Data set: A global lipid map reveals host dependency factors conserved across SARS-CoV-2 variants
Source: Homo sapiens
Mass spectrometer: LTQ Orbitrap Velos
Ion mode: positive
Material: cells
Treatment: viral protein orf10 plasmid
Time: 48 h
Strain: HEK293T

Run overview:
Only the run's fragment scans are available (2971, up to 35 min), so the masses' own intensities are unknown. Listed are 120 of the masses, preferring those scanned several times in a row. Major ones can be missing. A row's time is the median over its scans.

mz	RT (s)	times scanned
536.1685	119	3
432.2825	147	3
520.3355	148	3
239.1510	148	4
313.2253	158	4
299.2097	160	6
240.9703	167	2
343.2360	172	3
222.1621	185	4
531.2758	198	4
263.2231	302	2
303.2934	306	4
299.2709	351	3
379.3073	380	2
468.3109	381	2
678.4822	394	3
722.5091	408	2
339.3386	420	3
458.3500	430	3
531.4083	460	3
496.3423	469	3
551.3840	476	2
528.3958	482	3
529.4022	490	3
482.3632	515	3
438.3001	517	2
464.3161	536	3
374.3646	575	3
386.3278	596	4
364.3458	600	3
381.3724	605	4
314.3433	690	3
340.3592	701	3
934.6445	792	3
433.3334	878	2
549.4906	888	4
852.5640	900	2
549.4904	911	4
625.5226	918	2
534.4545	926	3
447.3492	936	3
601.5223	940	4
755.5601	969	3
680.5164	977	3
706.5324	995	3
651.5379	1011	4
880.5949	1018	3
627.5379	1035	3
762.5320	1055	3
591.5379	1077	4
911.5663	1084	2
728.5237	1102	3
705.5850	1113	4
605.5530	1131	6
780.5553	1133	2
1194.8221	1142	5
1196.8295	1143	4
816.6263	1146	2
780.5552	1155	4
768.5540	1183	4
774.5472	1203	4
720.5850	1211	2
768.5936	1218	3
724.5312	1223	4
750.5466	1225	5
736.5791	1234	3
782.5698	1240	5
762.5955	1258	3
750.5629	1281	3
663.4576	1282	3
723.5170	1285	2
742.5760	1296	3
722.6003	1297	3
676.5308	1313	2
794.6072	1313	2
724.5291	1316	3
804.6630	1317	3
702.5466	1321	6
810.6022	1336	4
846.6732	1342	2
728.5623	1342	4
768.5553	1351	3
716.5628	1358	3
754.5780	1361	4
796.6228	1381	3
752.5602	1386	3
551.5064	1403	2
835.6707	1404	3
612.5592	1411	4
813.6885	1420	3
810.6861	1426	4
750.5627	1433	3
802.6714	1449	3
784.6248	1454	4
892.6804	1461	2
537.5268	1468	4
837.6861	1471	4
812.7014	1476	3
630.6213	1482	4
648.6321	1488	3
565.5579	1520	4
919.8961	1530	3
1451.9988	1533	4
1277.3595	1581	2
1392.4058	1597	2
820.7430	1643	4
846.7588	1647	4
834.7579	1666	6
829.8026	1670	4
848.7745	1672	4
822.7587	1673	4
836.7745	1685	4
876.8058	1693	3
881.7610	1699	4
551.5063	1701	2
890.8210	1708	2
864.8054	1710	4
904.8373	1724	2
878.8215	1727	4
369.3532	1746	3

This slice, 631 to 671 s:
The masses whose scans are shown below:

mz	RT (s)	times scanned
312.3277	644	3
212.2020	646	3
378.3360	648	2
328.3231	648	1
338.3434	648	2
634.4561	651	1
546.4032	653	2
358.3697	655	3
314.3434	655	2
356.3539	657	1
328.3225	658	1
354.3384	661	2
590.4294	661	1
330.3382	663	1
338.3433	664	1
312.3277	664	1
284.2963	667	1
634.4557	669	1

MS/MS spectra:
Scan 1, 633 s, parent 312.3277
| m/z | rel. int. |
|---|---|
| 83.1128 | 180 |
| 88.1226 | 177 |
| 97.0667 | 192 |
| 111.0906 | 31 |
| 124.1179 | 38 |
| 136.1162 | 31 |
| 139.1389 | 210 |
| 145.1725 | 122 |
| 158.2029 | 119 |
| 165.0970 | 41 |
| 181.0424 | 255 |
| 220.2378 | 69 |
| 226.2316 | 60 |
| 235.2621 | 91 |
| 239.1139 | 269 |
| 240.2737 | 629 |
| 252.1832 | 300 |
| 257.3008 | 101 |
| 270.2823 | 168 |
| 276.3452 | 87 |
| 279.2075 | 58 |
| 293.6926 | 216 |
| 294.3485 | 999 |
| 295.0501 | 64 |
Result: The ion is C20H42NO+. This scan alone may not settle the call. Much of the strong signal is not assigned to this ion.

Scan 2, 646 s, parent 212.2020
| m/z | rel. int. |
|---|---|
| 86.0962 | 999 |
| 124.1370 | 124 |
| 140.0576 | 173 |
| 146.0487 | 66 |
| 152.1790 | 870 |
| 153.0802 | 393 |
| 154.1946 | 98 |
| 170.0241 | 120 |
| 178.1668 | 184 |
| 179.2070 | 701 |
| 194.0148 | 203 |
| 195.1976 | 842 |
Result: Tentative composition C13H26NO+. Much of the strong signal is not assigned to this ion.

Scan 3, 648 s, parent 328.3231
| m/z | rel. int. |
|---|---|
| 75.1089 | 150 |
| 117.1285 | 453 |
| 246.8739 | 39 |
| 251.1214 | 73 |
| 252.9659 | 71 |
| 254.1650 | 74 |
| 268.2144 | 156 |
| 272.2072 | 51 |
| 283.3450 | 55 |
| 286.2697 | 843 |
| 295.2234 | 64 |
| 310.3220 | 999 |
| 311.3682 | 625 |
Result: The ion is C20H42NO2+. This scan alone may not settle the call. Much of the strong signal is not assigned to this ion.

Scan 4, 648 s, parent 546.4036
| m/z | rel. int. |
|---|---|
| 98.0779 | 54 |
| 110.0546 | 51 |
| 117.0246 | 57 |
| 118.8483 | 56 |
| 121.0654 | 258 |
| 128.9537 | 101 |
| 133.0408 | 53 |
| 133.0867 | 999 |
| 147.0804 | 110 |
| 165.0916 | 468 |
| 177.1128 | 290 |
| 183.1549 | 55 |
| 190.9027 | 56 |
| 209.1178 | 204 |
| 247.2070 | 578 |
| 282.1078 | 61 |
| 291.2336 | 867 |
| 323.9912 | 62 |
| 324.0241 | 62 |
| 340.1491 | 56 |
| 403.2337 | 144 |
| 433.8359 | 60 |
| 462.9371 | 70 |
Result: Tentatively CCCCCCCCCc1ccc(OCCOCCOCCOCCOCCOCCOCCO)cc1 or a related isomer (C29H52O8, [M+NH4]+).
Peak assignments:
- m/z 403.2337 C20H35O8+
- m/z 291.2336 C19H31O2+
- m/z 247.2070 C17H27O+
- m/z 209.1178 C12H17O3+
- m/z 165.0916 C10H13O2+
- m/z 147.0804 C10H11O+
- m/z 121.0654 C8H9O+
Ranked candidates for C29H52O8 [M+NH4]+:
- CCCCCCCCCc1ccc(OCCOCCOCCOCCOCCOCCOCCO)cc1 0.21
- CCCCCCC(C)(C)c1ccc(OCCOCCOCCOCCOCCOCCOCCO)cc1 0.17
- not listed 0.62

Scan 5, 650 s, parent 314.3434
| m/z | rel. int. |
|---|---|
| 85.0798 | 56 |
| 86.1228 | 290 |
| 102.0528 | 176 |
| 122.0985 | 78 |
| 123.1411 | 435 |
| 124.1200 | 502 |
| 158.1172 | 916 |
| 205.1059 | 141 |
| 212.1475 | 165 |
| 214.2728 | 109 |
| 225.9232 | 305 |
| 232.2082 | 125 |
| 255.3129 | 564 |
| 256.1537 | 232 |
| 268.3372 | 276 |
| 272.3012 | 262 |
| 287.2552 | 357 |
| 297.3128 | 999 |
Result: Tentative composition C20H44NO+. This scan alone may not settle the call. Much of the strong signal is not assigned to this ion.

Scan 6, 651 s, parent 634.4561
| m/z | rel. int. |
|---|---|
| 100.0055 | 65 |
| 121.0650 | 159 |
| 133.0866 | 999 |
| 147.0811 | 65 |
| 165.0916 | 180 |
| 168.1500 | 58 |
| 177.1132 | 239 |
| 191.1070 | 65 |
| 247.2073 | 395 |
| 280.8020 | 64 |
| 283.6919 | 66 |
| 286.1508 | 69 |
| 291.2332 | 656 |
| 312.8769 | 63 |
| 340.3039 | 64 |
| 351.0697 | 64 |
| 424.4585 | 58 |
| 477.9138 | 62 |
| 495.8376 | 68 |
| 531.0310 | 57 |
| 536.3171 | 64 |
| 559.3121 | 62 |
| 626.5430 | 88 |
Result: Nonoxynol-9, CCCCCCCCCc1ccc(OCCOCCOCCOCCOCCOCCOCCOCCOCCO)cc1 or a close isomer (C33H60O10, [M+NH4]+).
Peak assignments:
- m/z 291.2332 C19H31O2+
- m/z 286.1508 C10H24NO8+
- m/z 247.2073 C17H27O+
- m/z 191.1070 C12H15O2+
- m/z 177.1132 C8H17O4+
- m/z 165.0916 C10H13O2+
- m/z 147.0811 C10H11O+
- m/z 133.0866 C6H13O3+
- m/z 121.0650 C8H9O+
Ranked candidates for C33H60O10 [M+NH4]+:
- Nonoxynol-9, CCCCCCCCCc1ccc(OCCOCCOCCOCCOCCOCCOCCOCCOCCO)cc1 0.32
- CCC(C)CC(C)(CC)c1ccc(OCCOCCOCCOCCOCCOCCOCCOCCOCCO)cc1 0.06
- CCC(C)CCC(CC)c1ccc(OCCOCCOCCOCCOCCOCCOCCOCCOCCO)cc1 0.05
- CCCCCCC(C)(C)c1ccc(OCCOCCOCCOCCOCCOCCOCCOCCOCCO)cc1 0.04
- not listed 0.53

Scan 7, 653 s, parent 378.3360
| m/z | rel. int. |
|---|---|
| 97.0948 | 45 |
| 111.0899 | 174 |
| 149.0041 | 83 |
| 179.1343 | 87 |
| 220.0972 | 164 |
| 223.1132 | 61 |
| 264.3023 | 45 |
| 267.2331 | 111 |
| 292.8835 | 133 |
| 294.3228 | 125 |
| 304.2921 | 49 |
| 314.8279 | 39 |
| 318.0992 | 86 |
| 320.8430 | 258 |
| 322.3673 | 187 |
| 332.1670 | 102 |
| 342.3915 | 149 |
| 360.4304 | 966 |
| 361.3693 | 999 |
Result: The ion is C22H45NNaO2+. Another ion of the same compound would help confirm this. Much of the strong signal is not assigned to this ion.

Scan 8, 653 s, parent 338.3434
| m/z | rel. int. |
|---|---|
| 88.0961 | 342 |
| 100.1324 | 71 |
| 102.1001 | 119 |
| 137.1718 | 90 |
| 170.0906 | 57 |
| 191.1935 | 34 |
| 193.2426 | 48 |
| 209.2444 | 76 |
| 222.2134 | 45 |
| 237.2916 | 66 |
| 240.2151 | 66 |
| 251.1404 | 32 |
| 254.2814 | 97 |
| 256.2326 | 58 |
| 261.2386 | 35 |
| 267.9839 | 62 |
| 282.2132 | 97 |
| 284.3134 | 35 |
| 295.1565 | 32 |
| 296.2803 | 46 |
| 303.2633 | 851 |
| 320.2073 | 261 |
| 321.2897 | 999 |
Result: Tentative composition C22H44NO+. This scan alone may not settle the call. Much of the strong signal is not assigned to this ion.

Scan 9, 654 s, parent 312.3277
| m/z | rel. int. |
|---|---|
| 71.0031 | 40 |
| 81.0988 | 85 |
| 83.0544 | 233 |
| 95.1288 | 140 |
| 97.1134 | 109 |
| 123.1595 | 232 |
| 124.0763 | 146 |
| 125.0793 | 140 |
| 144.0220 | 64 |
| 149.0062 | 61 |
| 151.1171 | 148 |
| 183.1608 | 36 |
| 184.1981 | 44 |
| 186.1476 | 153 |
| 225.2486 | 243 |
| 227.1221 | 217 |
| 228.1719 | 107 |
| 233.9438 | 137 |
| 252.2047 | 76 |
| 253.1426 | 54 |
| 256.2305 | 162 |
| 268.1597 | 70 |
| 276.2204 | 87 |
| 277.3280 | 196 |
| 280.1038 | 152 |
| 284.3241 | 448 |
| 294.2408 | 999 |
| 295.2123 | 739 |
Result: Tentative composition C20H42NO+. This scan alone may not settle the call. Much of the strong signal is not assigned to this ion.

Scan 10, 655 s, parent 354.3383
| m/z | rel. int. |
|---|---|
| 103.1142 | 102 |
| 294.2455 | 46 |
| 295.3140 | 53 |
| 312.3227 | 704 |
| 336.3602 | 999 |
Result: Tentative composition C22H44NO2+. This scan alone may not settle the call. Much of the strong signal is not assigned to this ion.

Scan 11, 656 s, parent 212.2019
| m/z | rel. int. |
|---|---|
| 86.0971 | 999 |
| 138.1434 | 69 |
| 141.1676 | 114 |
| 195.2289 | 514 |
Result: Likely formula C13H25NO ([M+H]+, ion C13H26NO+).
Peak assignments:
- m/z 86.0971 C5H12N+

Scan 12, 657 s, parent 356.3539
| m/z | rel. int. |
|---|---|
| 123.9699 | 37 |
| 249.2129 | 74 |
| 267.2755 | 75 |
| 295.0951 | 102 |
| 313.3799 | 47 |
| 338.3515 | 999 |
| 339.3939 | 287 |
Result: Tentative composition C22H46NO2+. Much of the strong signal is not assigned to this ion.

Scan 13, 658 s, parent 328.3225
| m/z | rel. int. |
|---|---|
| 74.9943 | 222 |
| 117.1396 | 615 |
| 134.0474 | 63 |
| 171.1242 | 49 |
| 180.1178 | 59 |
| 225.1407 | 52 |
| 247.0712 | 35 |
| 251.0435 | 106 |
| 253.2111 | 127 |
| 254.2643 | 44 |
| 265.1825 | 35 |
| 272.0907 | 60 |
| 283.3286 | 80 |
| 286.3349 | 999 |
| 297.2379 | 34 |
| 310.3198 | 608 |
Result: Tentative composition C20H42NO2+. Much of the strong signal is not assigned to this ion.

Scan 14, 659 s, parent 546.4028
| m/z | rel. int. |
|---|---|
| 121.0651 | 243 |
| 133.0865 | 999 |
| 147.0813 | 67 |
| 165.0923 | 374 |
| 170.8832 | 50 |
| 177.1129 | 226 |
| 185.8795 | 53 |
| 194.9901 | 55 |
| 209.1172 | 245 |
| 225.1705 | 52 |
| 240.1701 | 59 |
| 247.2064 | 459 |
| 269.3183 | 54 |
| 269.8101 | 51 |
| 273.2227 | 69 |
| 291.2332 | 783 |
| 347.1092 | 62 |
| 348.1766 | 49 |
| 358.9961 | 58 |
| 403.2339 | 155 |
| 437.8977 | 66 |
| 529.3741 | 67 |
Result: Tentatively CCCCCCCCCc1ccc(OCCOCCOCCOCCOCCOCCOCCO)cc1 or a related isomer (C29H52O8, [M+NH4]+).
Peak assignments:
- m/z 403.2339 C20H35O8+
- m/z 291.2332 C19H31O2+
- m/z 273.2227 C19H29O+
- m/z 247.2064 C17H27O+
- m/z 165.0923 C10H13O2+
- m/z 147.0813 C10H11O+
- m/z 121.0651 C8H9O+
Ranked candidates for C29H52O8 [M+NH4]+:
- CCCCCCCCCc1ccc(OCCOCCOCCOCCOCCOCCOCCO)cc1 0.21
- CCCCCCC(C)(C)c1ccc(OCCOCCOCCOCCOCCOCCOCCO)cc1 0.17
- not listed 0.62

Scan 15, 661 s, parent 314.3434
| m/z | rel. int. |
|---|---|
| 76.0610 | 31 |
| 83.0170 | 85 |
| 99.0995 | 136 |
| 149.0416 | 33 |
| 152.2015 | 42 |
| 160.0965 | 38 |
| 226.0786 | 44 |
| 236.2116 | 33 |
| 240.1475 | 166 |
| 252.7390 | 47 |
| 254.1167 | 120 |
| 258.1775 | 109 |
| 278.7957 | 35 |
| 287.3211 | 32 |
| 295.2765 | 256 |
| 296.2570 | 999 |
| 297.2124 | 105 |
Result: Tentative composition C20H44NO+. This scan alone may not settle the call. Much of the strong signal is not assigned to this ion.

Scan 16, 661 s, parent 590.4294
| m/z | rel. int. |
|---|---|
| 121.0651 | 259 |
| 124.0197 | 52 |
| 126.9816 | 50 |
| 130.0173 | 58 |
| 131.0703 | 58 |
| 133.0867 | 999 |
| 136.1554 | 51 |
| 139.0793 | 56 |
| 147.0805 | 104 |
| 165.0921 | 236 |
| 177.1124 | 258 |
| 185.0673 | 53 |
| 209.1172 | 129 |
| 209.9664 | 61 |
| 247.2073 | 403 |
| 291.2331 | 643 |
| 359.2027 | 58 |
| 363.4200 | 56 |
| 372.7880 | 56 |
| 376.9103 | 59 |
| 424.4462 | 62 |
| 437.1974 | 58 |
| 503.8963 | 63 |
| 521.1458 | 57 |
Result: Tentatively CCCCCCCCCc1ccc(OCCOCCOCCOCCOCCOCCOCCOCCO)cc1 or a related isomer (C31H56O9, [M+NH4]+).
Peak assignments:
- m/z 291.2331 C19H31O2+
- m/z 247.2073 C17H27O+
- m/z 185.0673 C5H13O7+
- m/z 165.0921 C10H13O2+
- m/z 147.0805 C10H11O+
- m/z 131.0703 C6H11O3+
- m/z 121.0651 C8H9O+
Ranked candidates for C31H56O9 [M+NH4]+:
- CCCCCCCCCc1ccc(OCCOCCOCCOCCOCCOCCOCCOCCO)cc1 0.33
- CCC(C)CCC(CC)c1ccc(OCCOCCOCCOCCOCCOCCOCCOCCO)cc1 0.04
- CCCCCCC(C)(C)c1ccc(OCCOCCOCCOCCOCCOCCOCCOCCO)cc1 0.04
- CCCCC(CCCC)c1ccc(OCCOCCOCCOCCOCCOCCOCCOCCO)cc1 0.03
- not listed 0.56

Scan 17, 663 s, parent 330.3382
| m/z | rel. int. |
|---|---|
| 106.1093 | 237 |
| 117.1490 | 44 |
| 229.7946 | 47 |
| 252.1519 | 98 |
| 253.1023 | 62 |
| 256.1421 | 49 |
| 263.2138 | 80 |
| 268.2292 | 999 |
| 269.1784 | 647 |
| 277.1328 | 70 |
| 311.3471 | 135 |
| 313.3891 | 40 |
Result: Tentative composition C20H44NO2+. Much of the strong signal is not assigned to this ion.

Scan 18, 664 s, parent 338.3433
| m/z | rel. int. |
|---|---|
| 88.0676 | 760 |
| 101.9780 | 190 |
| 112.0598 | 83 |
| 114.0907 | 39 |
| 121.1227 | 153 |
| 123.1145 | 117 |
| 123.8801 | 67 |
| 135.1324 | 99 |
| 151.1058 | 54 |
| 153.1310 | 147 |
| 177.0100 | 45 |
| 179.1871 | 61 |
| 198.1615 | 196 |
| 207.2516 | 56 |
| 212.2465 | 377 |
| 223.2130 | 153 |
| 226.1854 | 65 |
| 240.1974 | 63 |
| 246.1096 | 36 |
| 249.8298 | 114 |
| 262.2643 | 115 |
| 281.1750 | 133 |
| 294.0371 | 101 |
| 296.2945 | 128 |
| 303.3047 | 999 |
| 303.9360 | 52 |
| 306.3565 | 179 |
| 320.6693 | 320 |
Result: Tentative composition C22H44NO+. Much of the strong signal is not assigned to this ion.

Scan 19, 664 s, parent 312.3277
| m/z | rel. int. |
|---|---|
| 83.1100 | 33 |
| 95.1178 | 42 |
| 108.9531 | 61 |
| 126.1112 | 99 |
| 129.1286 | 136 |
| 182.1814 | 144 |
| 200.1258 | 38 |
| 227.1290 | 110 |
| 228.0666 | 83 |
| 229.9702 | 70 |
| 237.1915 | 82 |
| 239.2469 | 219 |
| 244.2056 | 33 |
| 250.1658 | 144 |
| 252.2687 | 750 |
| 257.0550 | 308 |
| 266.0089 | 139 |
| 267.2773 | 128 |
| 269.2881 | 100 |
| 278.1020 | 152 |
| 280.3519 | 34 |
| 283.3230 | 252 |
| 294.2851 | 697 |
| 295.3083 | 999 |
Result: Tentative composition C20H42NO+. Much of the strong signal is not assigned to this ion.

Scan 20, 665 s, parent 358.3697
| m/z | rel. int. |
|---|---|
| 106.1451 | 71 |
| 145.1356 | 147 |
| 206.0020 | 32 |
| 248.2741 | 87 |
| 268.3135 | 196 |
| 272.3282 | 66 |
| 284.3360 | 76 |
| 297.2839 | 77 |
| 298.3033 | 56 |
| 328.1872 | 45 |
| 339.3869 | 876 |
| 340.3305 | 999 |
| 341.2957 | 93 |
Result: Tentative composition C22H48NO2+.

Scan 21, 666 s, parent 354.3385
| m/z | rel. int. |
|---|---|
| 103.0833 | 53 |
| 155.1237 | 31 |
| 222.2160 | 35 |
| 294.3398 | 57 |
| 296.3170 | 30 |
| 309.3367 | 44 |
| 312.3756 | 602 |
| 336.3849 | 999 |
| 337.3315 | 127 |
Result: The ion is C22H44NO2+. This scan alone may not settle the call. Much of the strong signal is not assigned to this ion.

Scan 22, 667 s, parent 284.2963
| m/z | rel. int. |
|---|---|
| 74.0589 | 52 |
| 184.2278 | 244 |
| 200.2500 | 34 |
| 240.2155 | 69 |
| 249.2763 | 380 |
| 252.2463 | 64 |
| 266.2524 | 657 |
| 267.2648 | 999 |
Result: Tentative composition C18H38NO+. This scan alone may not settle the call. Much of the strong signal is not assigned to this ion.

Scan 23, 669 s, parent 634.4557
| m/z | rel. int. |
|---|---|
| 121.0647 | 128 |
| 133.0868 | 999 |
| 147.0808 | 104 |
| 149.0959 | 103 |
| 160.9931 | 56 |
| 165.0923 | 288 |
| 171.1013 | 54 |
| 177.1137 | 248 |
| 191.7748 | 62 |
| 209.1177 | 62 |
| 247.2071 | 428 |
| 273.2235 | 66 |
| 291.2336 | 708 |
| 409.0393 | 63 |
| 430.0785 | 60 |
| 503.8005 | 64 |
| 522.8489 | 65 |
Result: Nonoxynol-9, CCCCCCCCCc1ccc(OCCOCCOCCOCCOCCOCCOCCOCCOCCO)cc1 or a close isomer (C33H60O10, [M+NH4]+). Class: Phenol ethers.
Peak assignments:
- m/z 291.2336 C19H31O2+
- m/z 273.2235 C19H29O+
- m/z 247.2071 C17H27O+
- m/z 209.1177 C12H17O3+
- m/z 177.1137 C8H17O4+
- m/z 165.0923 C10H13O2+
- m/z 147.0808 C10H11O+
- m/z 133.0868 C6H13O3+
- m/z 121.0647 C8H9O+
Ranked candidates for C33H60O10 [M+NH4]+:
- Nonoxynol-9, CCCCCCCCCc1ccc(OCCOCCOCCOCCOCCOCCOCCOCCOCCO)cc1 0.33
- CCC(C)CC(C)(CC)c1ccc(OCCOCCOCCOCCOCCOCCOCCOCCOCCO)cc1 0.06
- CCC(C)CCC(CC)c1ccc(OCCOCCOCCOCCOCCOCCOCCOCCOCCO)cc1 0.05
- CCCCCCC(C)(C)c1ccc(OCCOCCOCCOCCOCCOCCOCCOCCOCCO)cc1 0.04
- not listed 0.52

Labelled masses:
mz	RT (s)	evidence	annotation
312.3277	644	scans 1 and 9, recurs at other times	probably C20H42NO+ (the spectrum may be mixed) (perhaps background, or a peak's tail)
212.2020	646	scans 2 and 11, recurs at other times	probably C13H25NO [M+H]+ (perhaps background, or a peak's tail)
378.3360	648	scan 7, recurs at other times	probably C22H45NNaO2+ (the spectrum may be mixed) (perhaps background, or a peak's tail)
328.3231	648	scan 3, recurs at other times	probably C20H42NO2+ (the spectrum may be mixed) (perhaps background, or a peak's tail)
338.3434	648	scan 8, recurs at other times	tentatively C22H44NO+ (the spectrum may be mixed) (perhaps background, or a peak's tail)
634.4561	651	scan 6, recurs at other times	Nonoxynol-9 or an isomer, C33H60O10 [M+NH4]+, usually a lab contaminant (perhaps background, or a peak's tail)
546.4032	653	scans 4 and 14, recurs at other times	tentatively CCCCCCCCCc1ccc(OCCOCCOCCOCCOCCOCCOCCO)cc1 or an isomer, C29H52O8 [M+NH4]+, usually a lab contaminant (perhaps background, or a peak's tail)
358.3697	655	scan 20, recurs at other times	tentatively C22H48NO2+ (perhaps background, or a peak's tail)
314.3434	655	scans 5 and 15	tentatively C20H44NO+ (the spectrum may be mixed)
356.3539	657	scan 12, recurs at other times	tentatively C22H46NO2+ (the spectrum may be mixed) (perhaps background, or a peak's tail)
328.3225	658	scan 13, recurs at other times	tentatively C20H42NO2+ (the spectrum may be mixed) (perhaps background, or a peak's tail)
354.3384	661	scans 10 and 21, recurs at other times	tentatively C22H44NO2+ (the spectrum may be mixed) (perhaps background, or a peak's tail)
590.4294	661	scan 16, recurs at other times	tentatively CCCCCCCCCc1ccc(OCCOCCOCCOCCOCCOCCOCCOCCO)cc1 or an isomer, C31H56O9 [M+NH4]+, usually a lab contaminant (perhaps background, or a peak's tail)
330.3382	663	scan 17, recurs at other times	tentatively C20H44NO2+ (the spectrum may be mixed) (perhaps background, or a peak's tail)
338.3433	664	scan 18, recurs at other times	tentatively C22H44NO+ (the spectrum may be mixed) (perhaps background, or a peak's tail)
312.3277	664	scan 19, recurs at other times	tentatively C20H42NO+ (the spectrum may be mixed) (perhaps background, or a peak's tail)
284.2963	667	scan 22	tentatively C18H38NO+ (the spectrum may be mixed)
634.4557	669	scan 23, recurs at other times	Nonoxynol-9 or an isomer, C33H60O10 [M+NH4]+, usually a lab contaminant (perhaps background, or a peak's tail)